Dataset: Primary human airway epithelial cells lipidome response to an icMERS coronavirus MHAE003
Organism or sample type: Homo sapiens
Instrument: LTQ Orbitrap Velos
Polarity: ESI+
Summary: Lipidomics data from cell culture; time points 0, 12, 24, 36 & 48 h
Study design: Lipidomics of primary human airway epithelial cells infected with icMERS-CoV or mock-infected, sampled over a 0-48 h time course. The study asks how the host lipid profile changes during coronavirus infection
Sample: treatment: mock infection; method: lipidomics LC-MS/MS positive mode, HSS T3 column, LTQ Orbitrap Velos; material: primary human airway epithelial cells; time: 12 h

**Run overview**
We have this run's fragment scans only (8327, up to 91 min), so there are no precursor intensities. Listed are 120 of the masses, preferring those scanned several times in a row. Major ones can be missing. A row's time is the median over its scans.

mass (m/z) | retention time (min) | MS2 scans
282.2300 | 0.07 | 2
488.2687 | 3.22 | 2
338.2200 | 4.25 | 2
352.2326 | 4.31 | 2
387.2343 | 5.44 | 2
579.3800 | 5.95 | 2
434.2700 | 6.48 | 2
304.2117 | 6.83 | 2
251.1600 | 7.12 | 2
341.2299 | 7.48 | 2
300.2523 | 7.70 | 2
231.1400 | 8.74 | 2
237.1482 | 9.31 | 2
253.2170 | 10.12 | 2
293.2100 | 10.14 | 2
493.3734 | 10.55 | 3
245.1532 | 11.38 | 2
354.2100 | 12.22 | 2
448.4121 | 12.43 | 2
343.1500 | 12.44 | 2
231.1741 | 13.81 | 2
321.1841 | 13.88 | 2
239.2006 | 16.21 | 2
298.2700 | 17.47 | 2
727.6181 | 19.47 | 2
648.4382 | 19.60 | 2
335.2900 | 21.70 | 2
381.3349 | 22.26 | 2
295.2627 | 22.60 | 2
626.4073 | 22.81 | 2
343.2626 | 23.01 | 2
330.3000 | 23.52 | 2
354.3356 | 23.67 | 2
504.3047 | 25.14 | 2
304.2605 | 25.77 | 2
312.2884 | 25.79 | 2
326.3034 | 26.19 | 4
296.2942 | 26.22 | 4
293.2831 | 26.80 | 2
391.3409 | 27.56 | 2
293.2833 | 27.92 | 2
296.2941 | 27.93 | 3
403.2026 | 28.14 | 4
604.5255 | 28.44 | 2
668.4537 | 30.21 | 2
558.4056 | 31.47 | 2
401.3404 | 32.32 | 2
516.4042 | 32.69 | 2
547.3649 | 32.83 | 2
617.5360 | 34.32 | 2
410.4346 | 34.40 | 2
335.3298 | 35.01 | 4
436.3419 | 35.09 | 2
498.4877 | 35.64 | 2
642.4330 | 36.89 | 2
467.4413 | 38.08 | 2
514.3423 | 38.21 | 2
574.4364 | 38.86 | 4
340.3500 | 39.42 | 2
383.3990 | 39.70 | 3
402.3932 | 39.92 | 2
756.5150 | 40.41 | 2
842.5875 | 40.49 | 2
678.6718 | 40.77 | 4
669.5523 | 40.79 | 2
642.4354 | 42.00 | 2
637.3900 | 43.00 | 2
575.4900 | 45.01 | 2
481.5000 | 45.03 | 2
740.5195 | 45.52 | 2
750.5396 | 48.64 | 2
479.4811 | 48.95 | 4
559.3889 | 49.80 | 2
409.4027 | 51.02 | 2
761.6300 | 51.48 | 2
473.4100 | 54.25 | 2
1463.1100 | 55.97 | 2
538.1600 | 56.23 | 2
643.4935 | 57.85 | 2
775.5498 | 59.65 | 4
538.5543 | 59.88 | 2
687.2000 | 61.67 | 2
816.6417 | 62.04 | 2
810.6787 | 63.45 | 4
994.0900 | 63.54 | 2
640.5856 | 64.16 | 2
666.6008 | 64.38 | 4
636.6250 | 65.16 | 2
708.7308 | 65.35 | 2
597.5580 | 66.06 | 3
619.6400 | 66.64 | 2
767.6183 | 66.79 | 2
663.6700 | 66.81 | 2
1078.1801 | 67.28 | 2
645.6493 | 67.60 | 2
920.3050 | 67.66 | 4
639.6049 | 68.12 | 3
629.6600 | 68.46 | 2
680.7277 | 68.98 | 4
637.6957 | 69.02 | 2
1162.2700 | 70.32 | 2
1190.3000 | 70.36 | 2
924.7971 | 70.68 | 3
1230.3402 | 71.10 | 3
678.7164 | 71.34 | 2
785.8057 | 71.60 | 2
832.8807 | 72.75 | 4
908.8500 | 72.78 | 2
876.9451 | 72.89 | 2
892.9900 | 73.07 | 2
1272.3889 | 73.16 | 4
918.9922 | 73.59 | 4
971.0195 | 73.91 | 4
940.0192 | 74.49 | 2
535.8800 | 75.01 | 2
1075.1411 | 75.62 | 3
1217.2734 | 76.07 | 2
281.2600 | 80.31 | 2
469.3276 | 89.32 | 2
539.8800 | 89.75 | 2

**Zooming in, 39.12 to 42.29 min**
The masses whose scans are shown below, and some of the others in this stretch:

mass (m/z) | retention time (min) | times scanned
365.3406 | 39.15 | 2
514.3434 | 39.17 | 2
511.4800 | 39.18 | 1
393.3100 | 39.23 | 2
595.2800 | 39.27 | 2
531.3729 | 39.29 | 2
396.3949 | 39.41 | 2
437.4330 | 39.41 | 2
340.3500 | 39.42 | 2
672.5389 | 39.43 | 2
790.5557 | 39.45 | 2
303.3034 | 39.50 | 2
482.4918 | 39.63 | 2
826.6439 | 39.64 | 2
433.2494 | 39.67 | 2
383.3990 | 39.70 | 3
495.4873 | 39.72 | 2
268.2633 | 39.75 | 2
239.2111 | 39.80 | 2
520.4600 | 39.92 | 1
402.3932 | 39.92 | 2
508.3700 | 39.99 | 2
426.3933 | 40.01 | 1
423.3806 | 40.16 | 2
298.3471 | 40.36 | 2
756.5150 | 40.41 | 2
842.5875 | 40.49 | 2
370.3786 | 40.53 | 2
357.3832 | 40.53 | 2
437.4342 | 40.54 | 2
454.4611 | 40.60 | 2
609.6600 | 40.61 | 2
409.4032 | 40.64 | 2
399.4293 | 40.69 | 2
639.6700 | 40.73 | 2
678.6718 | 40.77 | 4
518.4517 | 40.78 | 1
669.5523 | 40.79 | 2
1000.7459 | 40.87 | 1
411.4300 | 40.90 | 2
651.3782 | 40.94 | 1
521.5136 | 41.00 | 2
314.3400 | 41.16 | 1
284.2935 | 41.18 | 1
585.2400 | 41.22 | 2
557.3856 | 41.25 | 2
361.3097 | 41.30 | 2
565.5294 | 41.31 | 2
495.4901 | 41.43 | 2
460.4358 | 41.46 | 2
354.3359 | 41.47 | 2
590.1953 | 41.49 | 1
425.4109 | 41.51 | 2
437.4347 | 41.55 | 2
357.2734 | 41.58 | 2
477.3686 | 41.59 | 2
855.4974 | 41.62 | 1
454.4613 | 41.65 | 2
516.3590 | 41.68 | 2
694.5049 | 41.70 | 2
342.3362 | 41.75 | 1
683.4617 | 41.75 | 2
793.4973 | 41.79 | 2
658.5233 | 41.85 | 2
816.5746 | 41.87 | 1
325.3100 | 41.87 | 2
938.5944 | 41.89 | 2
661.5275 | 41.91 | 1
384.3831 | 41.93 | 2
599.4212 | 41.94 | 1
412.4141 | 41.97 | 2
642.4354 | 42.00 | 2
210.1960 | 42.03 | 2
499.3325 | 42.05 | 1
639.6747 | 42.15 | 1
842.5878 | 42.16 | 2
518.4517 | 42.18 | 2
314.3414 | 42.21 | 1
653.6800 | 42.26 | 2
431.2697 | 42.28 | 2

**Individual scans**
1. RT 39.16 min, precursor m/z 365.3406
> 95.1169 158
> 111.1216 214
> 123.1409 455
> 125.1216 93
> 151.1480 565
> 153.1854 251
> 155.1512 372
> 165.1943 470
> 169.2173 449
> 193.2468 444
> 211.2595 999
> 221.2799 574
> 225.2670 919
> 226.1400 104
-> The ion is C24H45O2+. This scan alone may not settle the call. Some main peaks are unassigned, so the spectrum may be mixed.

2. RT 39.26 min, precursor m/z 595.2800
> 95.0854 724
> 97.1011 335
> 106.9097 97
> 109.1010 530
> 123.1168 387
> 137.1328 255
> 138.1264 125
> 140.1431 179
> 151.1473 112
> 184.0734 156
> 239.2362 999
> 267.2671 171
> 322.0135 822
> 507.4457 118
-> By mass alone: 137.1328 C10H17+, 123.1168 C9H15+, 109.1010 C8H13+, 97.1011 C7H13+, 95.0854 C7H11+. No confident formula. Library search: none.

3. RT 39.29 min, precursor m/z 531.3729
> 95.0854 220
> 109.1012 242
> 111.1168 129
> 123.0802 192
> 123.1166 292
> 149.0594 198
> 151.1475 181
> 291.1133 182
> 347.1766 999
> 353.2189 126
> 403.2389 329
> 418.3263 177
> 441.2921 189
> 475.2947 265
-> By mass alone: 151.1475 C11H19+, 123.1166 C9H15+, 111.1168 C8H15+, 109.1012 C8H13+, 95.0854 C7H11+. No confident formula. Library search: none.

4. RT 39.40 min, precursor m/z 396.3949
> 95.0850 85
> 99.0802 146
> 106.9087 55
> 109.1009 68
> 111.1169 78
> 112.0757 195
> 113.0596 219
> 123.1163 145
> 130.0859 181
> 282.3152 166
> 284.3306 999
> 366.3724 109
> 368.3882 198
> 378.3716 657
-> By mass alone: 123.1163 C9H15+, 112.0757 C6H10NO+, 111.1169 C8H15+, 109.1009 C8H13+, 95.0850 C7H11+. No confident formula. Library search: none.

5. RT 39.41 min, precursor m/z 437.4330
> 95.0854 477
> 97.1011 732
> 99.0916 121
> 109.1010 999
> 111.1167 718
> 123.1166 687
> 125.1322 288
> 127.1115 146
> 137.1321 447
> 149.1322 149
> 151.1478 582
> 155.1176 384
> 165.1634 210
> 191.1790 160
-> Peaks explained: 109.1010 C8H13+, 97.1011 C7H13+. Likely formula C29H56O2 ([M+H]+, ion C29H57O2+).

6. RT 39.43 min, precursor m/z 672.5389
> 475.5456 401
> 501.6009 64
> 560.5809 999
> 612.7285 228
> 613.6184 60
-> Reads as inorganic or metal-containing ion. This scan alone may not settle the call.

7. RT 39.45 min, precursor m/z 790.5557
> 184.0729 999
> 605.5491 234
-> Fragment formulas: 605.5491 C39H73O4+, 184.0729 C5H15NO4P+. Likely formula C42H80NO10P ([M+H]+, ion C42H81NO10P+).

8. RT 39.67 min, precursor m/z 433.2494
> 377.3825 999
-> Ion formula probably C25H38O4P+. This scan alone may not settle the call. Some main peaks are unassigned, so the spectrum may be mixed.

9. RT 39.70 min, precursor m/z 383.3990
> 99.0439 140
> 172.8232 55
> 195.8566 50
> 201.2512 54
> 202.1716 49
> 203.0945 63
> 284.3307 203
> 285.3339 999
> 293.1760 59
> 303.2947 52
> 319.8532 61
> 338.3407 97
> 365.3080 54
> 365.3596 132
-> Ion formula probably C24H51N2O+. This scan alone may not settle the call.

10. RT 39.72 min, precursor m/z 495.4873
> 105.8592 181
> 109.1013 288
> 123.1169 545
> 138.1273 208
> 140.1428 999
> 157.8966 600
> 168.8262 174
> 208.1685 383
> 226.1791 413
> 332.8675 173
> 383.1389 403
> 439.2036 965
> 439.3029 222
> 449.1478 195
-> By mass alone: 140.1428 C9H18N+, 138.1273 C9H16N+, 123.1169 C9H15+, 109.1013 C8H13+. No confident formula. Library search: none.

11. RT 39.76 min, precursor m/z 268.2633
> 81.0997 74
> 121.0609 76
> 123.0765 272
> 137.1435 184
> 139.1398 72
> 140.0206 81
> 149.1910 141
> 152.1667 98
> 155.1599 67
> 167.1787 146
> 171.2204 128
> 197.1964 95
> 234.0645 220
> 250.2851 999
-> The ion is C17H34NO+. This scan alone may not settle the call. Some main peaks are unassigned, so the spectrum may be mixed.

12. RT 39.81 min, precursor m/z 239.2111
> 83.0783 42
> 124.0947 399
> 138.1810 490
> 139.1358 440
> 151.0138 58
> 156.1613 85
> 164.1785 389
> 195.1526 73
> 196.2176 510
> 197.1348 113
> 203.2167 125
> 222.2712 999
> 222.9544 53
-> The ion is C14H27N2O+. This scan alone may not settle the call. Some main peaks are unassigned, so the spectrum may be mixed.

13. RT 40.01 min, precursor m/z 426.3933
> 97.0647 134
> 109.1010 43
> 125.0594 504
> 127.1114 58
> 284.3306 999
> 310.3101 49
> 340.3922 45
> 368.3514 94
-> Likely formula C26H51NO3 ([M+H]+, ion C26H52NO3+).

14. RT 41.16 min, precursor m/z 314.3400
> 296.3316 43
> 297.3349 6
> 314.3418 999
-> Likely formula C20H43NO ([M+H]+, ion C20H44NO+).

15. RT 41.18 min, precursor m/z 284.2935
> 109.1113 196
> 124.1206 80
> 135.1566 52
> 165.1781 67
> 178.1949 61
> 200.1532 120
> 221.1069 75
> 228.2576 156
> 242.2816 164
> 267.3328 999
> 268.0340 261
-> Ion formula probably C18H38NO+. Some main peaks are unassigned, so the spectrum may be mixed.

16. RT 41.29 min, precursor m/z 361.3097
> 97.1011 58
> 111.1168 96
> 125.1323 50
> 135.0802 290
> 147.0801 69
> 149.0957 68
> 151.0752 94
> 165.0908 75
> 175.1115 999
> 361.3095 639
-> Precursor ion composition C24H41O2+; no structure assigned.

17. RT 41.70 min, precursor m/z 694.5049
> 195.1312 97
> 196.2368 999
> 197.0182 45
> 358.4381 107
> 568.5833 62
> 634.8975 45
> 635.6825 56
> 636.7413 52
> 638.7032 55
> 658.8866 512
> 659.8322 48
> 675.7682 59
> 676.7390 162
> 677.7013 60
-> Reads as inorganic or metal-containing ion.

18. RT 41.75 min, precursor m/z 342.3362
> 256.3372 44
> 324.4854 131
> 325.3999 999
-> Ion formula probably C21H44NO2+. Some main peaks are unassigned, so the spectrum may be mixed.

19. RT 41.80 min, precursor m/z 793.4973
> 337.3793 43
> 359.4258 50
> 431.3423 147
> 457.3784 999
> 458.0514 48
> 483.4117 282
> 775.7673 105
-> Ion formula probably C42H75NaO10P+.

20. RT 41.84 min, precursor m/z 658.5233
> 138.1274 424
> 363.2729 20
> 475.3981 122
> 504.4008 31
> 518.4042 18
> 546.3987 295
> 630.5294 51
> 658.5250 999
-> Reads as inorganic or metal-containing ion. This scan alone may not settle the call.

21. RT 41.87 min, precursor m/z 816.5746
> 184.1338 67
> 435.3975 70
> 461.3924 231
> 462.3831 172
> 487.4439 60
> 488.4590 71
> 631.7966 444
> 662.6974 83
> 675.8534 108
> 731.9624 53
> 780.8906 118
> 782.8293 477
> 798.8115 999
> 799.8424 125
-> Ion formula probably C44H83NO10P+. This scan alone may not settle the call.

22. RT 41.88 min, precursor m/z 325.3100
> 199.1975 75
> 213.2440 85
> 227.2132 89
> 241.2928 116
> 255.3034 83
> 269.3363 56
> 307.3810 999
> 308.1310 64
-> The ion is C21H41O2+. This scan alone may not settle the call. Some main peaks are unassigned, so the spectrum may be mixed.

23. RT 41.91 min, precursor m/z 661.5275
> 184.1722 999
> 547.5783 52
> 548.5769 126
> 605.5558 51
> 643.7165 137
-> Reads as inorganic or metal-containing ion.

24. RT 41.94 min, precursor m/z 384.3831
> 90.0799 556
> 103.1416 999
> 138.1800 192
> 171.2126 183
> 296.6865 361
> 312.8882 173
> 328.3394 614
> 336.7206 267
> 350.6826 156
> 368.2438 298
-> Ion formula probably C24H50NO2+. Some main peaks are unassigned, so the spectrum may be mixed.

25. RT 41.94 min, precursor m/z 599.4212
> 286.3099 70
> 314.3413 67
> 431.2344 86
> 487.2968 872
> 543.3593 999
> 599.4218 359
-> Neutral losses: C4H8 to 543.3593. Fragments: 543.3593 C33H52O4P+, 487.2968 C29H44O4P+, 431.2344 C25H36O4P+. Likely formula C37H59O4P ([M+H]+, ion C37H60O4P+).

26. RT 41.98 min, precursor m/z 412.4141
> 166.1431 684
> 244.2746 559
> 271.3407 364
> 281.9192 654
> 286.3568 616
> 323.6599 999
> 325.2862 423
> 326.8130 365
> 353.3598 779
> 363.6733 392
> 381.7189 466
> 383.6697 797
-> The ion is C26H54NO2+. This scan alone may not settle the call. Some main peaks are unassigned, so the spectrum may be mixed.

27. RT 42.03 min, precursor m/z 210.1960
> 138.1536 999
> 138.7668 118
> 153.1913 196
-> The ion is C12H24N3+. This scan alone may not settle the call. Some main peaks are unassigned, so the spectrum may be mixed.

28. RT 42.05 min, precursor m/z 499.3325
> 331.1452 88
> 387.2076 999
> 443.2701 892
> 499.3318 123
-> Neutral losses: C4H8 to 443.2701. Fragment formulas: 443.2701 C27H40O3P+, 387.2076 C23H32O3P+. Ion formula probably C31H48O3P+.

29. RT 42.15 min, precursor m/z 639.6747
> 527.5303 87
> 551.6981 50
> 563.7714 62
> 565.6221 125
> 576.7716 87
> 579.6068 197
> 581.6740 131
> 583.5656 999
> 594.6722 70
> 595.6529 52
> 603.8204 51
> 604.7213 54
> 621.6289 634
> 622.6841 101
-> Reads as inorganic or metal-containing ion.

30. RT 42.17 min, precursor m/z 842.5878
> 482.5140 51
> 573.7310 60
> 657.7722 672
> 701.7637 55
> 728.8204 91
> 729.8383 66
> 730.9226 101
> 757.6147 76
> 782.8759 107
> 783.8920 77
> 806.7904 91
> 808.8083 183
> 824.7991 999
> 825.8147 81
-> Ion formula probably C46H85NO10P+. Some main peaks are unassigned, so the spectrum may be mixed.

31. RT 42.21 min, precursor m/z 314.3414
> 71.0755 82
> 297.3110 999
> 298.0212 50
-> Ion formula probably C20H44NO+.

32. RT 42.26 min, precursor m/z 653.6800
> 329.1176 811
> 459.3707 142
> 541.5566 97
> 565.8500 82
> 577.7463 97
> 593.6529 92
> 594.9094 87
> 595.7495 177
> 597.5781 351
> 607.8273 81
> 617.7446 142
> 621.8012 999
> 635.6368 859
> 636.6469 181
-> Reads as inorganic or metal-containing ion.

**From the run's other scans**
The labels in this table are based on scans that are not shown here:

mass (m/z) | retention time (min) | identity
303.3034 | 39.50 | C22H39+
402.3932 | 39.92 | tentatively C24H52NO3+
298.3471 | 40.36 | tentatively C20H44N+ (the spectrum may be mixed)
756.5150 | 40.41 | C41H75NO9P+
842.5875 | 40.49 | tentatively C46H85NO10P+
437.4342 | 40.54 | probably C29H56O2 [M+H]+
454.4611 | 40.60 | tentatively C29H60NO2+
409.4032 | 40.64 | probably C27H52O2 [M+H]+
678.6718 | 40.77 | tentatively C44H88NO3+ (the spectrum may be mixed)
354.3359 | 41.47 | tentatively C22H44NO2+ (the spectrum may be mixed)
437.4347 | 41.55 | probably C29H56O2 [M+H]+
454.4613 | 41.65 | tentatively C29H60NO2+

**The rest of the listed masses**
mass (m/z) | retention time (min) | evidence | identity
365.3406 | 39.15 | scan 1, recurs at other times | probably C24H45O2+ (the spectrum may be mixed) (perhaps background, or a peak's tail)
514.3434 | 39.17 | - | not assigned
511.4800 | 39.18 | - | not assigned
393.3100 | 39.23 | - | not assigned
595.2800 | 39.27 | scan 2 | not assigned
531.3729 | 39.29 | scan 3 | not assigned
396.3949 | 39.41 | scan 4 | not assigned
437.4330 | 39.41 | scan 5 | probably C29H56O2 [M+H]+
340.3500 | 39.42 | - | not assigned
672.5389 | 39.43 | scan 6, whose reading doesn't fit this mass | not assigned
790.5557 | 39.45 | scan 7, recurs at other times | probably C42H80NO10P [M+H]+ (perhaps background, or a peak's tail)
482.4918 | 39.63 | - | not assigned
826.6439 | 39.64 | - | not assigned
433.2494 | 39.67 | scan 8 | tentatively C25H38O4P+ (the spectrum may be mixed)
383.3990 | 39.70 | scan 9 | tentatively C24H51N2O+
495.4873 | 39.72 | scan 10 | not assigned
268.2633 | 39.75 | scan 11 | probably C17H34NO+ (the spectrum may be mixed)
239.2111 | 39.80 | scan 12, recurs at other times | probably C14H27N2O+ (the spectrum may be mixed) (perhaps background, or a peak's tail)
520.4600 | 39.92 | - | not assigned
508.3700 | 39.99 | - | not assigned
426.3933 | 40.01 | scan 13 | probably C26H51NO3 [M+H]+
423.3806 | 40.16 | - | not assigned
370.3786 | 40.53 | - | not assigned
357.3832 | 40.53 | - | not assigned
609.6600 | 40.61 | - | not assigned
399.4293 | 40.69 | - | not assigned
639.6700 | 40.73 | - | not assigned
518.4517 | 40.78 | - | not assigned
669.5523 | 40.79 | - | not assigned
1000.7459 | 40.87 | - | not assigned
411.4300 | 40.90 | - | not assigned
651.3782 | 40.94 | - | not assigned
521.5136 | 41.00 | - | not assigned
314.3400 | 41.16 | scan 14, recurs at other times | probably C20H43NO [M+H]+ (perhaps background, or a peak's tail)
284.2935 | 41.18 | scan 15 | tentatively C18H38NO+ (the spectrum may be mixed)
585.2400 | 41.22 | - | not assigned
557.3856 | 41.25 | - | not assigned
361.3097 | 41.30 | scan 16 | C24H41O2+
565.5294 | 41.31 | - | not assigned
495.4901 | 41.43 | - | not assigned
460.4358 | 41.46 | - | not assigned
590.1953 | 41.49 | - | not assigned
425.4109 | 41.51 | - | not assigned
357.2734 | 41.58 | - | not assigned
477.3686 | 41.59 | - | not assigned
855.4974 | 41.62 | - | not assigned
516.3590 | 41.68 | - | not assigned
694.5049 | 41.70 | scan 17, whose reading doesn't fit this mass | not assigned
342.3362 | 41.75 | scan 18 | tentatively C21H44NO2+ (the spectrum may be mixed)
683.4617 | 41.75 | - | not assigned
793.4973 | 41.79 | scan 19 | tentatively C42H75NaO10P+
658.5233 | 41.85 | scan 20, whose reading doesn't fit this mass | not assigned
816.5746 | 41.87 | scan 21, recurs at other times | tentatively C44H83NO10P+ (perhaps background, or a peak's tail)
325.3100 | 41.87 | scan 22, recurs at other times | probably C21H41O2+ (the spectrum may be mixed) (perhaps background, or a peak's tail)
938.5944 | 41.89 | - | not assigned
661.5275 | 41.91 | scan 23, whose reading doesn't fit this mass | not assigned
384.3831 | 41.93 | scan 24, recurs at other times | tentatively C24H50NO2+ (the spectrum may be mixed) (perhaps background, or a peak's tail)
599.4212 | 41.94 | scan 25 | probably C37H59O4P [M+H]+
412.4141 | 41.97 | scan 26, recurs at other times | probably C26H54NO2+ (the spectrum may be mixed) (perhaps background, or a peak's tail)
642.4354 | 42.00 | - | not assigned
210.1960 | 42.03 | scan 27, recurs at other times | probably C12H24N3+ (the spectrum may be mixed) (perhaps background, or a peak's tail)
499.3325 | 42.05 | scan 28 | tentatively C31H48O3P+
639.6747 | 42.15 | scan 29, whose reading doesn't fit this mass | not assigned
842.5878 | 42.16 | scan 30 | tentatively C46H85NO10P+ (the spectrum may be mixed)
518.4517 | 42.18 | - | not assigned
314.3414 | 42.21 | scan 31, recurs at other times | tentatively C20H44NO+ (perhaps background, or a peak's tail)
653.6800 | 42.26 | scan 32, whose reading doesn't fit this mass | not assigned
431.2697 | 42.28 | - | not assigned